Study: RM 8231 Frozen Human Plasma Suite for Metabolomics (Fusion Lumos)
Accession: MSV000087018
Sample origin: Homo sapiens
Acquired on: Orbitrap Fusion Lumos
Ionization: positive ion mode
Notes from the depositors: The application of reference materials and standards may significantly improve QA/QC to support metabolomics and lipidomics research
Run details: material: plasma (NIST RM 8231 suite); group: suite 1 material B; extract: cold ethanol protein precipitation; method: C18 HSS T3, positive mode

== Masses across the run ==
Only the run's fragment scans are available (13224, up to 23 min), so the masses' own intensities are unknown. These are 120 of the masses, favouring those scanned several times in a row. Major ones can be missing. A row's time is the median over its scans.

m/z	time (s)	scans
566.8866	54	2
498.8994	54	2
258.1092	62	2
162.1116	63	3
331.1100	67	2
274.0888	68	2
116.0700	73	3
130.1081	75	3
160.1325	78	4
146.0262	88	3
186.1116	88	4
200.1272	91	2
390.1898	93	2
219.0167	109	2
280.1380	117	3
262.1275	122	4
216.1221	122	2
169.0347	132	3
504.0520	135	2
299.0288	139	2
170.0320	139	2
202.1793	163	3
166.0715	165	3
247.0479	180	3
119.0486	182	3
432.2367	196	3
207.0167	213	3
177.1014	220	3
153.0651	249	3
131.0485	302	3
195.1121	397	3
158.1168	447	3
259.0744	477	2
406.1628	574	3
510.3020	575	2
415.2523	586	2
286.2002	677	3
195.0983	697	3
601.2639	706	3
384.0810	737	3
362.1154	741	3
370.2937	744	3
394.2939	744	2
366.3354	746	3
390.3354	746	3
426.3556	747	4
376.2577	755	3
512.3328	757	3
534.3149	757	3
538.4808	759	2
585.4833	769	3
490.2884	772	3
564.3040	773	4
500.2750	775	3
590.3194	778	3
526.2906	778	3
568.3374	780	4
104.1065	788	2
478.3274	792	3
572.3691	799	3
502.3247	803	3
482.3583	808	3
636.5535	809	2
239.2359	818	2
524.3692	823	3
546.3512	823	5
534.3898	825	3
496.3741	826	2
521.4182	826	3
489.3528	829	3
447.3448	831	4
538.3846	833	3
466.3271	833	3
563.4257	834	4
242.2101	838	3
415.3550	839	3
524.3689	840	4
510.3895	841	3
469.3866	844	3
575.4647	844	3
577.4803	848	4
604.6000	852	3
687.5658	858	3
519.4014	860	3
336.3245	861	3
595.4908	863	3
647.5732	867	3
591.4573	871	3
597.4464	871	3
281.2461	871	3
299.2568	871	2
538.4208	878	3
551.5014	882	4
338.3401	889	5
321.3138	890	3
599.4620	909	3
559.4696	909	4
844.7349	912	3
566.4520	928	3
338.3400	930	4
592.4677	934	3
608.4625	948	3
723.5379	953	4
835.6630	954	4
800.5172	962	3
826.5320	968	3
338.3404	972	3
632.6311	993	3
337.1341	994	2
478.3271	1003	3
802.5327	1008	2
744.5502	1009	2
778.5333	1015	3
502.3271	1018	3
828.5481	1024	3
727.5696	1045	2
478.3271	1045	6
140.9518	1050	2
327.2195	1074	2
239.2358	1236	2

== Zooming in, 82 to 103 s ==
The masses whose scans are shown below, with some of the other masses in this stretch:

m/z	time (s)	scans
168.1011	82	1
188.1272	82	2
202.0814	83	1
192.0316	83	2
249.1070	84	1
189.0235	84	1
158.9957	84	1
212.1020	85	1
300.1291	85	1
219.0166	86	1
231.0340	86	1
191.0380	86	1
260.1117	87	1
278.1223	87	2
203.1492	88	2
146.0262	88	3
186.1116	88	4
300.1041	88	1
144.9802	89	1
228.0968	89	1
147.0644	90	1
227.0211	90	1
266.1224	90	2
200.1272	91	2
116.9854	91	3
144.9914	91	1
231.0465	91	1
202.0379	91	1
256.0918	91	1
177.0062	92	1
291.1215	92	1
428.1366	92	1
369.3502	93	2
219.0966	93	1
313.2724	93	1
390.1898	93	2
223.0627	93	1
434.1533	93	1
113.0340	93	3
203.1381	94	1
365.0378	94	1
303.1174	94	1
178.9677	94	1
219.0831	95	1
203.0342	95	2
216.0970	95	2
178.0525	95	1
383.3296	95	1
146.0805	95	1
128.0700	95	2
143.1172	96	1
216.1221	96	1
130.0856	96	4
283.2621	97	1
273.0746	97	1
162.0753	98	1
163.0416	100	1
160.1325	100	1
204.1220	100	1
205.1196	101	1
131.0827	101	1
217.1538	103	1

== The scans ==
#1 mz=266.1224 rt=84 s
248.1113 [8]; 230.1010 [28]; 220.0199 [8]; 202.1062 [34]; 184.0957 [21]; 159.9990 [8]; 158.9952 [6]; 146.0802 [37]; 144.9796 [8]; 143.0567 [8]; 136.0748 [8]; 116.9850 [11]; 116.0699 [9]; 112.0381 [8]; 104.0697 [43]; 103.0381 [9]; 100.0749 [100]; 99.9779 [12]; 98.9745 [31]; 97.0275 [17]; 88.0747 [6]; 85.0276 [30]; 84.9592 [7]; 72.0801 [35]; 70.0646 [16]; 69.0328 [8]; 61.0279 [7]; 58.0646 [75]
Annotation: Ion C10H20NO7+, likely [M+H]+ of C10H19NO7; structure open.
Candidates for C10H19NO7 [M+H]+, with the chance of each:
CCC(NC(C=O)C(O)C(O)C(O)CO)C(=O)O: 13%
none of these: 87%
Peaks:
248.1113: C10H18NO6+
230.1010: C10H16NO5+
202.1062: C9H16NO4+
184.0957: C9H14NO3+
146.0802: C6H12NO3+
136.0748: C8H10NO+
116.0699: C5H10NO2+
112.0381: C5H6NO2+
104.0697: C4H10NO2+
103.0381: C4H7O3+
100.0749: C5H10NO+
97.0275: C5H5O2+
88.0747: C4H10NO+
85.0276: C4H5O2+
72.0801: C4H10N+
70.0646: C4H8N+
69.0328: C4H5O+
61.0279: C2H5O2+
58.0646: C3H8N+

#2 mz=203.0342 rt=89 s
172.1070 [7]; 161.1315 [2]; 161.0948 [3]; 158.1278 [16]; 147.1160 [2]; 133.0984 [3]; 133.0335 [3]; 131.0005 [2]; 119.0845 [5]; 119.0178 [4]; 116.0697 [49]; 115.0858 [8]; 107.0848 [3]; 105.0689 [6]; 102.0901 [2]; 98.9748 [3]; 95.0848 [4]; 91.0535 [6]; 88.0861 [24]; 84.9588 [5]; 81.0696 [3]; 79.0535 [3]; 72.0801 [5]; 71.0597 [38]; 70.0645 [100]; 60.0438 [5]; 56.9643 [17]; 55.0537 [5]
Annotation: Small ions: 71.0597 C3H7N2+, 70.0645 C4H8N+, 60.0438 C2H6NO+. Possible markers: 70.0645 (proline immonium).

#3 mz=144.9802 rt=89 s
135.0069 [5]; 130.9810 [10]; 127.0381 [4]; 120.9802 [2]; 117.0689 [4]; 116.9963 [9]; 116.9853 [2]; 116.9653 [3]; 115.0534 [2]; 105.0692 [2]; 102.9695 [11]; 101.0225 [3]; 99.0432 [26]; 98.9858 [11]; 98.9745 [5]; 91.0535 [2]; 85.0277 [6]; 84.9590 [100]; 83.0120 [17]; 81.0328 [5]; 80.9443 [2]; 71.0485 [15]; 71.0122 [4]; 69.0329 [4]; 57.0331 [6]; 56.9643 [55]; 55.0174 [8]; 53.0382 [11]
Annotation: Precursor loses C2H2O to 102.9695, C2H4O2 to 84.9590. Small ions: 83.0120 C4H3O2+.

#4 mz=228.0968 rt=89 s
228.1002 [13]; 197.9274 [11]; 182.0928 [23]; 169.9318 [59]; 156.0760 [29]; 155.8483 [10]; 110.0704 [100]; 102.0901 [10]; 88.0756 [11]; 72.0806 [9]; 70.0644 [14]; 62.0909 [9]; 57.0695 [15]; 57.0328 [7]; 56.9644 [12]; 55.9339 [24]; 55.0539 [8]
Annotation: Best ion formula, uncertain: C9H14N3O4+. This ion alone may not settle the call.
Peaks:
156.0760: C6H10N3O2+
110.0704: C5H8N3+
102.0901: C5H12NO+
88.0756: C4H10NO+
72.0806: C4H10N+
70.0644: C4H8N+
57.0695: C4H9+
57.0328: C3H5O+
55.0539: C4H7+

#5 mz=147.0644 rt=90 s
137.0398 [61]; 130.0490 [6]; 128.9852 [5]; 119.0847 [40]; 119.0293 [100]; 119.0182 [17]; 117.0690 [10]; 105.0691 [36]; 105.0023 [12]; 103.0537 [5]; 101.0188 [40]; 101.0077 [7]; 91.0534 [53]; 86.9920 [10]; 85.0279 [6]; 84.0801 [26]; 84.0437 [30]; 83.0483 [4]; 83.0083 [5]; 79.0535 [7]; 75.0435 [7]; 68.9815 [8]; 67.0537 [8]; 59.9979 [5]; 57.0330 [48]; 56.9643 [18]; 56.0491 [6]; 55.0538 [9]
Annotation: Small ions: 85.0279 C4H5O2+, 84.0801 C5H10N+, 84.0437 C4H6NO+, 79.0535 C6H7+, 75.0435 C3H7O2+, 67.0537 C5H7+, 57.0330 C3H5O+, 56.0491 C3H6N+, 55.0538 C4H7+. Possible markers: 84.0801 (lysine or pipecolate immonium), 84.0437 (glutamate or glutamine fragment).

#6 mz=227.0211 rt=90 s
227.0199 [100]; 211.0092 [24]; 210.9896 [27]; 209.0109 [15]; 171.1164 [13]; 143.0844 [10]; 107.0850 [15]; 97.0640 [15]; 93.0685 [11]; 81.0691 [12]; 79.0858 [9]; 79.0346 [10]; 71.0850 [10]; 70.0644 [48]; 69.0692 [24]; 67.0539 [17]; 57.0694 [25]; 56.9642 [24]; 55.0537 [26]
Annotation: Precursor loses H2O to 209.0109. Small ions: 71.0850 C5H11+, 69.0692 C5H9+, 67.0539 C5H7+, 57.0694 C4H9+, 55.0537 C4H7+.

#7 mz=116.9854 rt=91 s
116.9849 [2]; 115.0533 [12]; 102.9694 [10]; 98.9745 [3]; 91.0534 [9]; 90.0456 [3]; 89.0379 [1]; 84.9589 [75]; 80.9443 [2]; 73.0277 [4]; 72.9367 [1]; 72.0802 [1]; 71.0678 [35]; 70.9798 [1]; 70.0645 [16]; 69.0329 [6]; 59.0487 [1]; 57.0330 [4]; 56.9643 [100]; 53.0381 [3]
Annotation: Probably not a sample metabolite as such: calcium adduct ion, CaC2H5O3+.

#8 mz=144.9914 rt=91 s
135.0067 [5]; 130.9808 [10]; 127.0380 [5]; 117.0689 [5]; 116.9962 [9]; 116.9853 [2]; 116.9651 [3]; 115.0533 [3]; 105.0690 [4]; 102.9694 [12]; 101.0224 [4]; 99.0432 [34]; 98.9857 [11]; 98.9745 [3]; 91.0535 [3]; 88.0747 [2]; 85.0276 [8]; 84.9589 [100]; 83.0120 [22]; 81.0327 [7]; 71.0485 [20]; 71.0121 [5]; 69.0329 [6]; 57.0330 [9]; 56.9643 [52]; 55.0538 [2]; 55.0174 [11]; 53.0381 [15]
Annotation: Precursor loses CH2O2 to 98.9857. Small ions: 83.0120 C4H3O2+.

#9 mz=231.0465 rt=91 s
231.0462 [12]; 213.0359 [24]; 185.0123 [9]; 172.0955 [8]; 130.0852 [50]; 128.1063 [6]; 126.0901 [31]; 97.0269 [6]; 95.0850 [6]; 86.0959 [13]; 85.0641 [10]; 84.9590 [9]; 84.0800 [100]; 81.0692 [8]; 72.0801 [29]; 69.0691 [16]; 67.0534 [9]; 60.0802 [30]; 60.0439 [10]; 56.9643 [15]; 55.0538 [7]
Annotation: Precursor loses H2O to 213.0359. Small ions: 67.0534 C5H7+, 60.0439 C2H6NO+.

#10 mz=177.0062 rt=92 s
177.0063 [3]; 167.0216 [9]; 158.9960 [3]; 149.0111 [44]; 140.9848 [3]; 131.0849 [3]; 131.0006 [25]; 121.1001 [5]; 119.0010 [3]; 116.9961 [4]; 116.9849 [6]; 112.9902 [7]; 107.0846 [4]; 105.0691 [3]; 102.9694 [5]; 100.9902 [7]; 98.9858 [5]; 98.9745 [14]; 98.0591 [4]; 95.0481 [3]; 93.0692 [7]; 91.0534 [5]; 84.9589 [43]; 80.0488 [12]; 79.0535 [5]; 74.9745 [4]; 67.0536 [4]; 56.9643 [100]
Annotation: Probably not a sample metabolite as such: calcium adduct ion, CaC4H9O5+.

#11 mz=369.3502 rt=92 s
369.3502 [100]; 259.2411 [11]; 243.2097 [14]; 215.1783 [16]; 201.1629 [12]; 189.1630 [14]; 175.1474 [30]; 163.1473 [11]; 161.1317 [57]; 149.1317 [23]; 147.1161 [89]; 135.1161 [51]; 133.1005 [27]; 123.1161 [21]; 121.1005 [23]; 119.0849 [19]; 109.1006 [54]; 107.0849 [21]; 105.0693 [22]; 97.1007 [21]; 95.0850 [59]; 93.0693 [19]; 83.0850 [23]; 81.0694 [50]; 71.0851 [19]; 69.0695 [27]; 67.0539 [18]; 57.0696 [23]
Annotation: Ion formula C27H45+; adduct and structure open. Likely class: Steroids and steroid derivatives.
Peaks:
369.3502: C27H45+ precursor
243.2097: C18H27+
215.1783: C16H23+
201.1629: C15H21+
189.1630: C14H21+
175.1474: C13H19+
163.1473: C12H19+
161.1317: C12H17+
149.1317: C11H17+
147.1161: C11H15+
135.1161: C10H15+
133.1005: C10H13+
123.1161: C9H15+
121.1005: C9H13+
119.0849: C9H11+
109.1006: C8H13+
107.0849: C8H11+
105.0693: C8H9+
97.1007: C7H13+
95.0850: C7H11+
93.0693: C7H9+
83.0850: C6H11+
81.0694: C6H9+
71.0851: C5H11+
69.0695: C5H9+
67.0539: C5H7+
57.0696: C4H9+

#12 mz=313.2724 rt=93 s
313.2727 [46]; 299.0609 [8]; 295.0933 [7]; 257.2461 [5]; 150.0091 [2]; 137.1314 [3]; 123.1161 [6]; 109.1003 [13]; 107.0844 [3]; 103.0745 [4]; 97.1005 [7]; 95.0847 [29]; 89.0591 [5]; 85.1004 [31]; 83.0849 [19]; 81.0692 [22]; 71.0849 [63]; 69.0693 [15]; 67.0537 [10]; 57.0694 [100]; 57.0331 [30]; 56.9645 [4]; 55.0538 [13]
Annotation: [M+H-H2O]+ of MG 16:0, C19H38O4.
Peaks:
313.2727: C19H37O3+ precursor
257.2461: C16H33O2+
123.1161: C9H15+
109.1003: C8H13+
97.1005: C7H13+
95.0847: C7H11+
85.1004: C6H13+
83.0849: C6H11+
81.0692: C6H9+
71.0849: C5H11+
69.0693: C5H9+
67.0537: C5H7+
57.0694: C4H9+
57.0331: C3H5O+
55.0538: C4H7+

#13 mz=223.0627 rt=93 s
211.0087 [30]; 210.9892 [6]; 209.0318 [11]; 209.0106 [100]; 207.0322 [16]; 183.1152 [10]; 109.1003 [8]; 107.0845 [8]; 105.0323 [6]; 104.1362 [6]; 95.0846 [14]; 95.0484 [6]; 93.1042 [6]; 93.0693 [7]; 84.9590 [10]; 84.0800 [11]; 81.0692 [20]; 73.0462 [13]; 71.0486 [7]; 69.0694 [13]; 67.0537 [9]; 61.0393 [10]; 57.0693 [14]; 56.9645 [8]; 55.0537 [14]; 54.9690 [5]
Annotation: Small ions: 107.0845 C8H11+, 105.0323 C7H5O+, 95.0846 C7H11+, 95.0484 C6H7O+, 93.0693 C7H9+, 84.0800 C5H10N+, 81.0692 C6H9+, 71.0486 C4H7O+, 69.0694 C5H9+, 67.0537 C5H7+, 57.0693 C4H9+, 55.0537 C4H7+.

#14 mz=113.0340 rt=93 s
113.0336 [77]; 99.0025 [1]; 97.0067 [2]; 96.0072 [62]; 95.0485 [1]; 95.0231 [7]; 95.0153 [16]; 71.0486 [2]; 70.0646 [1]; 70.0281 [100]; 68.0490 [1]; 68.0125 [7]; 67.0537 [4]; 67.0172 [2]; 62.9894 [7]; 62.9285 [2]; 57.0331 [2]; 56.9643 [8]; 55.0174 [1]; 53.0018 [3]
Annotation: Tentatively Uracil, O=c1cc[nH]c(=O)[nH]1 (C4H4N2O2, [M+H]+).
Candidates for C4H4N2O2 [M+H]+, with the chance of each:
Uracil, O=c1cc[nH]c(=O)[nH]1: 61%
none of these: 39%
Peaks:
113.0336: C4H5N2O2+ precursor
96.0072: C4H2NO2+
95.0231: C4H3N2O+
70.0281: C3H4NO+
68.0125: C3H2NO+

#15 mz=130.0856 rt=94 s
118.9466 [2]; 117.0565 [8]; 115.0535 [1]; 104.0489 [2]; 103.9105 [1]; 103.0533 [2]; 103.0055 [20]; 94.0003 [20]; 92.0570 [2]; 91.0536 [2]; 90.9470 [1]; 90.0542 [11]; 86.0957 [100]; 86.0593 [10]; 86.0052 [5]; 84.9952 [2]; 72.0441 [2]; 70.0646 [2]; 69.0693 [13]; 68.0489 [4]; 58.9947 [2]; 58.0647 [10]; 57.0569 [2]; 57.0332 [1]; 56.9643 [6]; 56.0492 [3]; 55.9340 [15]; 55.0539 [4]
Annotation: Ion formula C6H12NO2+; adduct and structure open. Possibly formed in the source.
Peaks:
90.0542: C3H8NO2+
86.0957: C5H12N+
86.0593: C4H8NO+
69.0693: C5H9+
58.0647: C3H8N+

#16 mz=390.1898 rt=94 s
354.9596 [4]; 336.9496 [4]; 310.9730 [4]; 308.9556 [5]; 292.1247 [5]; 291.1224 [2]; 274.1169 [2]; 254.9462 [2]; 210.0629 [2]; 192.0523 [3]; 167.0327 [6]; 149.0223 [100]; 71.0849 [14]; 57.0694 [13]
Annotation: Best ion formula, uncertain: C21H28NO6+.
Peaks:
167.0327: C8H7O4+
149.0223: C8H5O3+
71.0849: C5H11+
57.0694: C4H9+

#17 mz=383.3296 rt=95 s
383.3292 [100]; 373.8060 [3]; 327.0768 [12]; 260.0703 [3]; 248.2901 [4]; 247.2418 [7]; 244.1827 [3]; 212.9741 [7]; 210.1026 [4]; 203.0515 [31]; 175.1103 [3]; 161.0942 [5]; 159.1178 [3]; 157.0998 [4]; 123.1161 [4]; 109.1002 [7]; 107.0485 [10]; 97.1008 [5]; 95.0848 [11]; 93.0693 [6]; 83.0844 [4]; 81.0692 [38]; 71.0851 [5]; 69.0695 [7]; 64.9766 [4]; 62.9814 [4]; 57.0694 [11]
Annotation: Ion formula C27H43O+; adduct and structure open.
Candidates for C27H42O [M+H]+, with the chance of each:
3,5-cholestadien-7-one, CC(C)CCCC(C)C1CCC2C3C(=O)C=C4C=CCCC4(C)C3CCC12C: 19%
CC(C)CCCC(C)C1CCC2C3C(C=O)=C4C=CCCC4(C)C3CCC12C: 8%
CC(C)CCCC(C)C1CCC2C3=CC=C4C=C(O)CCC4(C)C3CCC21C: 6%
CC(C)CCCC(C)C1CCC2C3=CC=C4CC(=O)CCC4(C)C3CCC21C: 6%
none of these: 61%
Peaks:
383.3292: C27H43O+ precursor
175.1103: C12H15O+
161.0942: C11H13O+
157.0998: C12H13+
123.1161: C9H15+
109.1002: C8H13+
107.0485: C7H7O+
97.1008: C7H13+
95.0848: C7H11+
93.0693: C7H9+
83.0844: C6H11+
81.0692: C6H9+
71.0851: C5H11+
69.0695: C5H9+
57.0694: C4H9+

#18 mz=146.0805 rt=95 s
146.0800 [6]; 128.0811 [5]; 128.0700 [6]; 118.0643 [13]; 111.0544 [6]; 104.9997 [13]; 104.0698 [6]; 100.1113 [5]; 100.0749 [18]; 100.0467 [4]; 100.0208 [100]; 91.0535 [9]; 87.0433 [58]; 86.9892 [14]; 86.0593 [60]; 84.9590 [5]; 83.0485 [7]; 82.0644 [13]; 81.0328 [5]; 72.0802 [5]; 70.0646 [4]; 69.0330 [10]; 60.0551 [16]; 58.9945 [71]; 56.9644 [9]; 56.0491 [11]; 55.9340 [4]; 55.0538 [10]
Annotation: Ion C6H12NO3+, likely [M+H]+ of C6H11NO3; structure open. Some main peaks are unassigned, so the spectrum may be mixed.

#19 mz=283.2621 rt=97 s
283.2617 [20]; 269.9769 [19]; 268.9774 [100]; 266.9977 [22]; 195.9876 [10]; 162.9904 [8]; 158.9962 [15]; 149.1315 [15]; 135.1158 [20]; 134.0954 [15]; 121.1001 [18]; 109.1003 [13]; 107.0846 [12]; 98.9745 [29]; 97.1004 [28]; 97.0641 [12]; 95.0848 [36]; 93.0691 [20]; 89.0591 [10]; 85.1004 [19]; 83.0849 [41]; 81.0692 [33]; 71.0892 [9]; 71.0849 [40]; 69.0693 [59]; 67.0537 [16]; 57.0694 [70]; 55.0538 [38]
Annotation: Ion formula C18H35O2+; adduct and structure open.
Peaks:
283.2617: C18H35O2+ precursor
149.1315: C11H17+
135.1158: C10H15+
121.1001: C9H13+
109.1003: C8H13+
107.0846: C8H11+
97.1004: C7H13+
97.0641: C6H9O+
95.0848: C7H11+
93.0691: C7H9+
85.1004: C6H13+
83.0849: C6H11+
81.0692: C6H9+
71.0849: C5H11+
69.0693: C5H9+
67.0537: C5H7+
57.0694: C4H9+
55.0538: C4H7+

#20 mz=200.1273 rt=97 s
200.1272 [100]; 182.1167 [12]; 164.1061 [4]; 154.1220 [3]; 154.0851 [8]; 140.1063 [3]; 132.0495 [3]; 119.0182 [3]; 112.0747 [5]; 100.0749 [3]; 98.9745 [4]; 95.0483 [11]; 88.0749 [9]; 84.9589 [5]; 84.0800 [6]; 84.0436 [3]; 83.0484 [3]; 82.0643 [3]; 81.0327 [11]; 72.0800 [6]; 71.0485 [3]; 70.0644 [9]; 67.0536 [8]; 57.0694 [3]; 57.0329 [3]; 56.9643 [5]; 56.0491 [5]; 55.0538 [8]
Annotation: Ion formula C10H18NO3+; adduct and structure open.
Peaks:
200.1272: C10H18NO3+ precursor
182.1167: C10H16NO2+
164.1061: C10H14NO+
154.1220: C9H16NO+
154.0851: C8H12NO2+
140.1063: C8H14NO+
112.0747: C6H10NO+
100.0749: C5H10NO+
95.0483: C6H7O+
88.0749: C4H10NO+
84.0800: C5H10N+
84.0436: C4H6NO+
83.0484: C5H7O+
82.0643: C5H8N+
81.0327: C5H5O+
72.0800: C4H10N+
71.0485: C4H7O+
70.0644: C4H8N+
67.0536: C5H7+
57.0694: C4H9+
57.0329: C3H5O+
56.0491: C3H6N+
55.0538: C4H7+

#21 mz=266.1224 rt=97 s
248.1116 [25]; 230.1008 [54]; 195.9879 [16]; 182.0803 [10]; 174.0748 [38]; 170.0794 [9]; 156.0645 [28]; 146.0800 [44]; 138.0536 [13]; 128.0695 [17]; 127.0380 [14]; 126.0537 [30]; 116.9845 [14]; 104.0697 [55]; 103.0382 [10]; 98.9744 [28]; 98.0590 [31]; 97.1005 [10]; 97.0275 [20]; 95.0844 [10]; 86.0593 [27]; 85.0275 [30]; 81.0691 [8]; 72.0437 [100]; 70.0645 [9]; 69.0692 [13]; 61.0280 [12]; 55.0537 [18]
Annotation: Ion formula C10H20NO7+; adduct and structure open.
Peaks:
248.1116: C10H18NO6+
230.1008: C10H16NO5+
182.0803: C9H12NO3+
174.0748: C7H12NO4+
170.0794: C8H12NO3+
156.0645: C7H10NO3+
146.0800: C6H12NO3+
138.0536: C7H8NO2+
128.0695: C6H10NO2+
127.0380: C6H7O3+
126.0537: C6H8NO2+
104.0697: C4H10NO2+
103.0382: C4H7O3+
98.0590: C5H8NO+
97.1005: C7H13+
97.0275: C5H5O2+
95.0844: C7H11+
86.0593: C4H8NO+
85.0275: C4H5O2+
81.0691: C6H9+
72.0437: C3H6NO+
70.0645: C4H8N+
69.0692: C5H9+
61.0280: C2H5O2+
55.0537: C4H7+

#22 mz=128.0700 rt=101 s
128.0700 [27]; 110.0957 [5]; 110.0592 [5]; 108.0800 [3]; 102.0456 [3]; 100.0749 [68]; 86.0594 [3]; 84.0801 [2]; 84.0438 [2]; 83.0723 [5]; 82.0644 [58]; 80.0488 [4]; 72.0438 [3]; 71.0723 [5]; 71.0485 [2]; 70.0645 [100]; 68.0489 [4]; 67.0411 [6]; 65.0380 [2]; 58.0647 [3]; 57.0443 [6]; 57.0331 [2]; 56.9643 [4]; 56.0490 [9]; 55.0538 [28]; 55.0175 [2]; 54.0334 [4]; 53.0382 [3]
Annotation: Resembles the [M+H]+ spectrum of 4-Hydroxy-2,5-Dimethylfuran-3(2h)-One (CC1=C(O)C(=O)C(C)O1, m/z 129.0546); the precursor differs by +HN -O. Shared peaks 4, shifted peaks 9. Likely C6H9NO2, observed as [M+H]+. The scaffold is a hypothesis.
Peaks:
128.0700: C6H10NO2+ precursor
110.0592: C6H8NO+
100.0749: C5H10NO+
86.0594: C4H8NO+
84.0801: C5H10N+
84.0438: C4H6NO+
82.0644: C5H8N+
71.0485: C4H7O+
70.0645: C4H8N+
58.0647: C3H8N+
57.0331: C3H5O+
56.0490: C3H6N+
55.0538: C4H7+
55.0175: C3H3O+
54.0334: C3H4N+

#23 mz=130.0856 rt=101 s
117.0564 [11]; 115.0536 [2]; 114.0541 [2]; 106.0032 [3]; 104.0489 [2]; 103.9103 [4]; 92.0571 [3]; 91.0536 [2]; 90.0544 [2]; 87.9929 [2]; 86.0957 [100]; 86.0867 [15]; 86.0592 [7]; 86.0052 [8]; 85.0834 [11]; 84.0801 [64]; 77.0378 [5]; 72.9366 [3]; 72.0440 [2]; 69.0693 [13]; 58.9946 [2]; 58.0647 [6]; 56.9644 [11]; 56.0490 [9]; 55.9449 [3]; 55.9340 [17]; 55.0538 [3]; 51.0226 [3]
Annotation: Ion formula C6H12NO2+; adduct and structure open. Possibly formed in the source.
Peaks:
86.0957: C5H12N+
86.0592: C4H8NO+
84.0801: C5H10N+
77.0378: C6H5+
69.0693: C5H9+
58.0647: C3H8N+
56.0490: C3H6N+

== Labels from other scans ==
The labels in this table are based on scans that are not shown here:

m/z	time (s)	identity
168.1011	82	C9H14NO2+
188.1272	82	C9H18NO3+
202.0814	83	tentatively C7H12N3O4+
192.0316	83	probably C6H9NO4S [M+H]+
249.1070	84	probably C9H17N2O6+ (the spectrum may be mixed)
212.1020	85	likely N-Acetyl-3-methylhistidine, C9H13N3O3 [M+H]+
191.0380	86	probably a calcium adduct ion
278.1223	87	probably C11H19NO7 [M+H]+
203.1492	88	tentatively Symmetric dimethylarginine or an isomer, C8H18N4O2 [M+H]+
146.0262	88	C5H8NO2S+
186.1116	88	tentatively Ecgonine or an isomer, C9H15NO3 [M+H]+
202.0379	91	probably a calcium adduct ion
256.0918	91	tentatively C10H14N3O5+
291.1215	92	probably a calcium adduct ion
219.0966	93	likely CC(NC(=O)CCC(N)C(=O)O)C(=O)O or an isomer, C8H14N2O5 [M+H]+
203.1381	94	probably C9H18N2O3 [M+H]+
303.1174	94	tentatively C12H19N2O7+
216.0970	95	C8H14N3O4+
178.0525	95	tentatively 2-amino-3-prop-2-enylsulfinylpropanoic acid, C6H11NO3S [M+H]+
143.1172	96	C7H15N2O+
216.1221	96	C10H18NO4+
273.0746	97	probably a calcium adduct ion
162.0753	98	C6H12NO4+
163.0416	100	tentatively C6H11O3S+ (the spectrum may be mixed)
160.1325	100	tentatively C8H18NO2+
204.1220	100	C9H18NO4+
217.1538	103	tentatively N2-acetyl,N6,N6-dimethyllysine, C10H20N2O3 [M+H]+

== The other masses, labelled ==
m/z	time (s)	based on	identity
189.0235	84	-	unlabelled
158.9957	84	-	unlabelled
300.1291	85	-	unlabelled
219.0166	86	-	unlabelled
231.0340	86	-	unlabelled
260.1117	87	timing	probably [M+H-H2O]+ of the molecule that gives 278.1223 (C11H19NO7)
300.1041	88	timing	probably [M+Na]+ of the molecule that gives 278.1223 (C11H19NO7)
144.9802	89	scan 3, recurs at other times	unlabelled (perhaps background, or a peak's tail)
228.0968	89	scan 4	tentatively C9H14N3O4+
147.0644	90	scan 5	unlabelled
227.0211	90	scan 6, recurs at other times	unlabelled (perhaps background, or a peak's tail)
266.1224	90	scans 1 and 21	probably C10H19NO7 [M+H]+
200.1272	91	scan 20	C10H18NO3+
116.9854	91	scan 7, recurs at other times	probably a calcium adduct ion (perhaps background, or a peak's tail)
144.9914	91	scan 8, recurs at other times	unlabelled (perhaps background, or a peak's tail)
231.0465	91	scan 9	unlabelled
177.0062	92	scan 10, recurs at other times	probably a calcium adduct ion (perhaps background, or a peak's tail)
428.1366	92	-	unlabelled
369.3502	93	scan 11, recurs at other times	C27H45+ (perhaps background, or a peak's tail)
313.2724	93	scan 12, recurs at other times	MG 16:0, C19H38O4 [M+H-H2O]+ (perhaps background, or a peak's tail)
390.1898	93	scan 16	tentatively C21H28NO6+
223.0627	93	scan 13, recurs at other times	unlabelled (perhaps background, or a peak's tail)
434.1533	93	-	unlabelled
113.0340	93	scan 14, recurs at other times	tentatively Uracil, C4H4N2O2 [M+H]+ (perhaps background, or a peak's tail)
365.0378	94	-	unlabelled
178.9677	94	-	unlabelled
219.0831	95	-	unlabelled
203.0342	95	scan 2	unlabelled
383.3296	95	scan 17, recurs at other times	C27H43O+ (perhaps background, or a peak's tail)
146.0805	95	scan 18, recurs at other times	probably C6H11NO3 [M+H]+ (the spectrum may be mixed) (perhaps background, or a peak's tail)
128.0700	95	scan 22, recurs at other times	probably C6H9NO2 [M+H]+ (perhaps background, or a peak's tail)
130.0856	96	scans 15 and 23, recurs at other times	C6H12NO2+ (perhaps background, or a peak's tail)
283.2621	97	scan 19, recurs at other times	C18H35O2+ (perhaps background, or a peak's tail)
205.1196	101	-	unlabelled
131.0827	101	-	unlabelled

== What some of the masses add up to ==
- At 87 s, 3 masses probably come from one molecule, C11H19NO7: 278.1223 [M+H]+, 300.1041 [M+Na]+ and 260.1117 [M+H-H2O]+.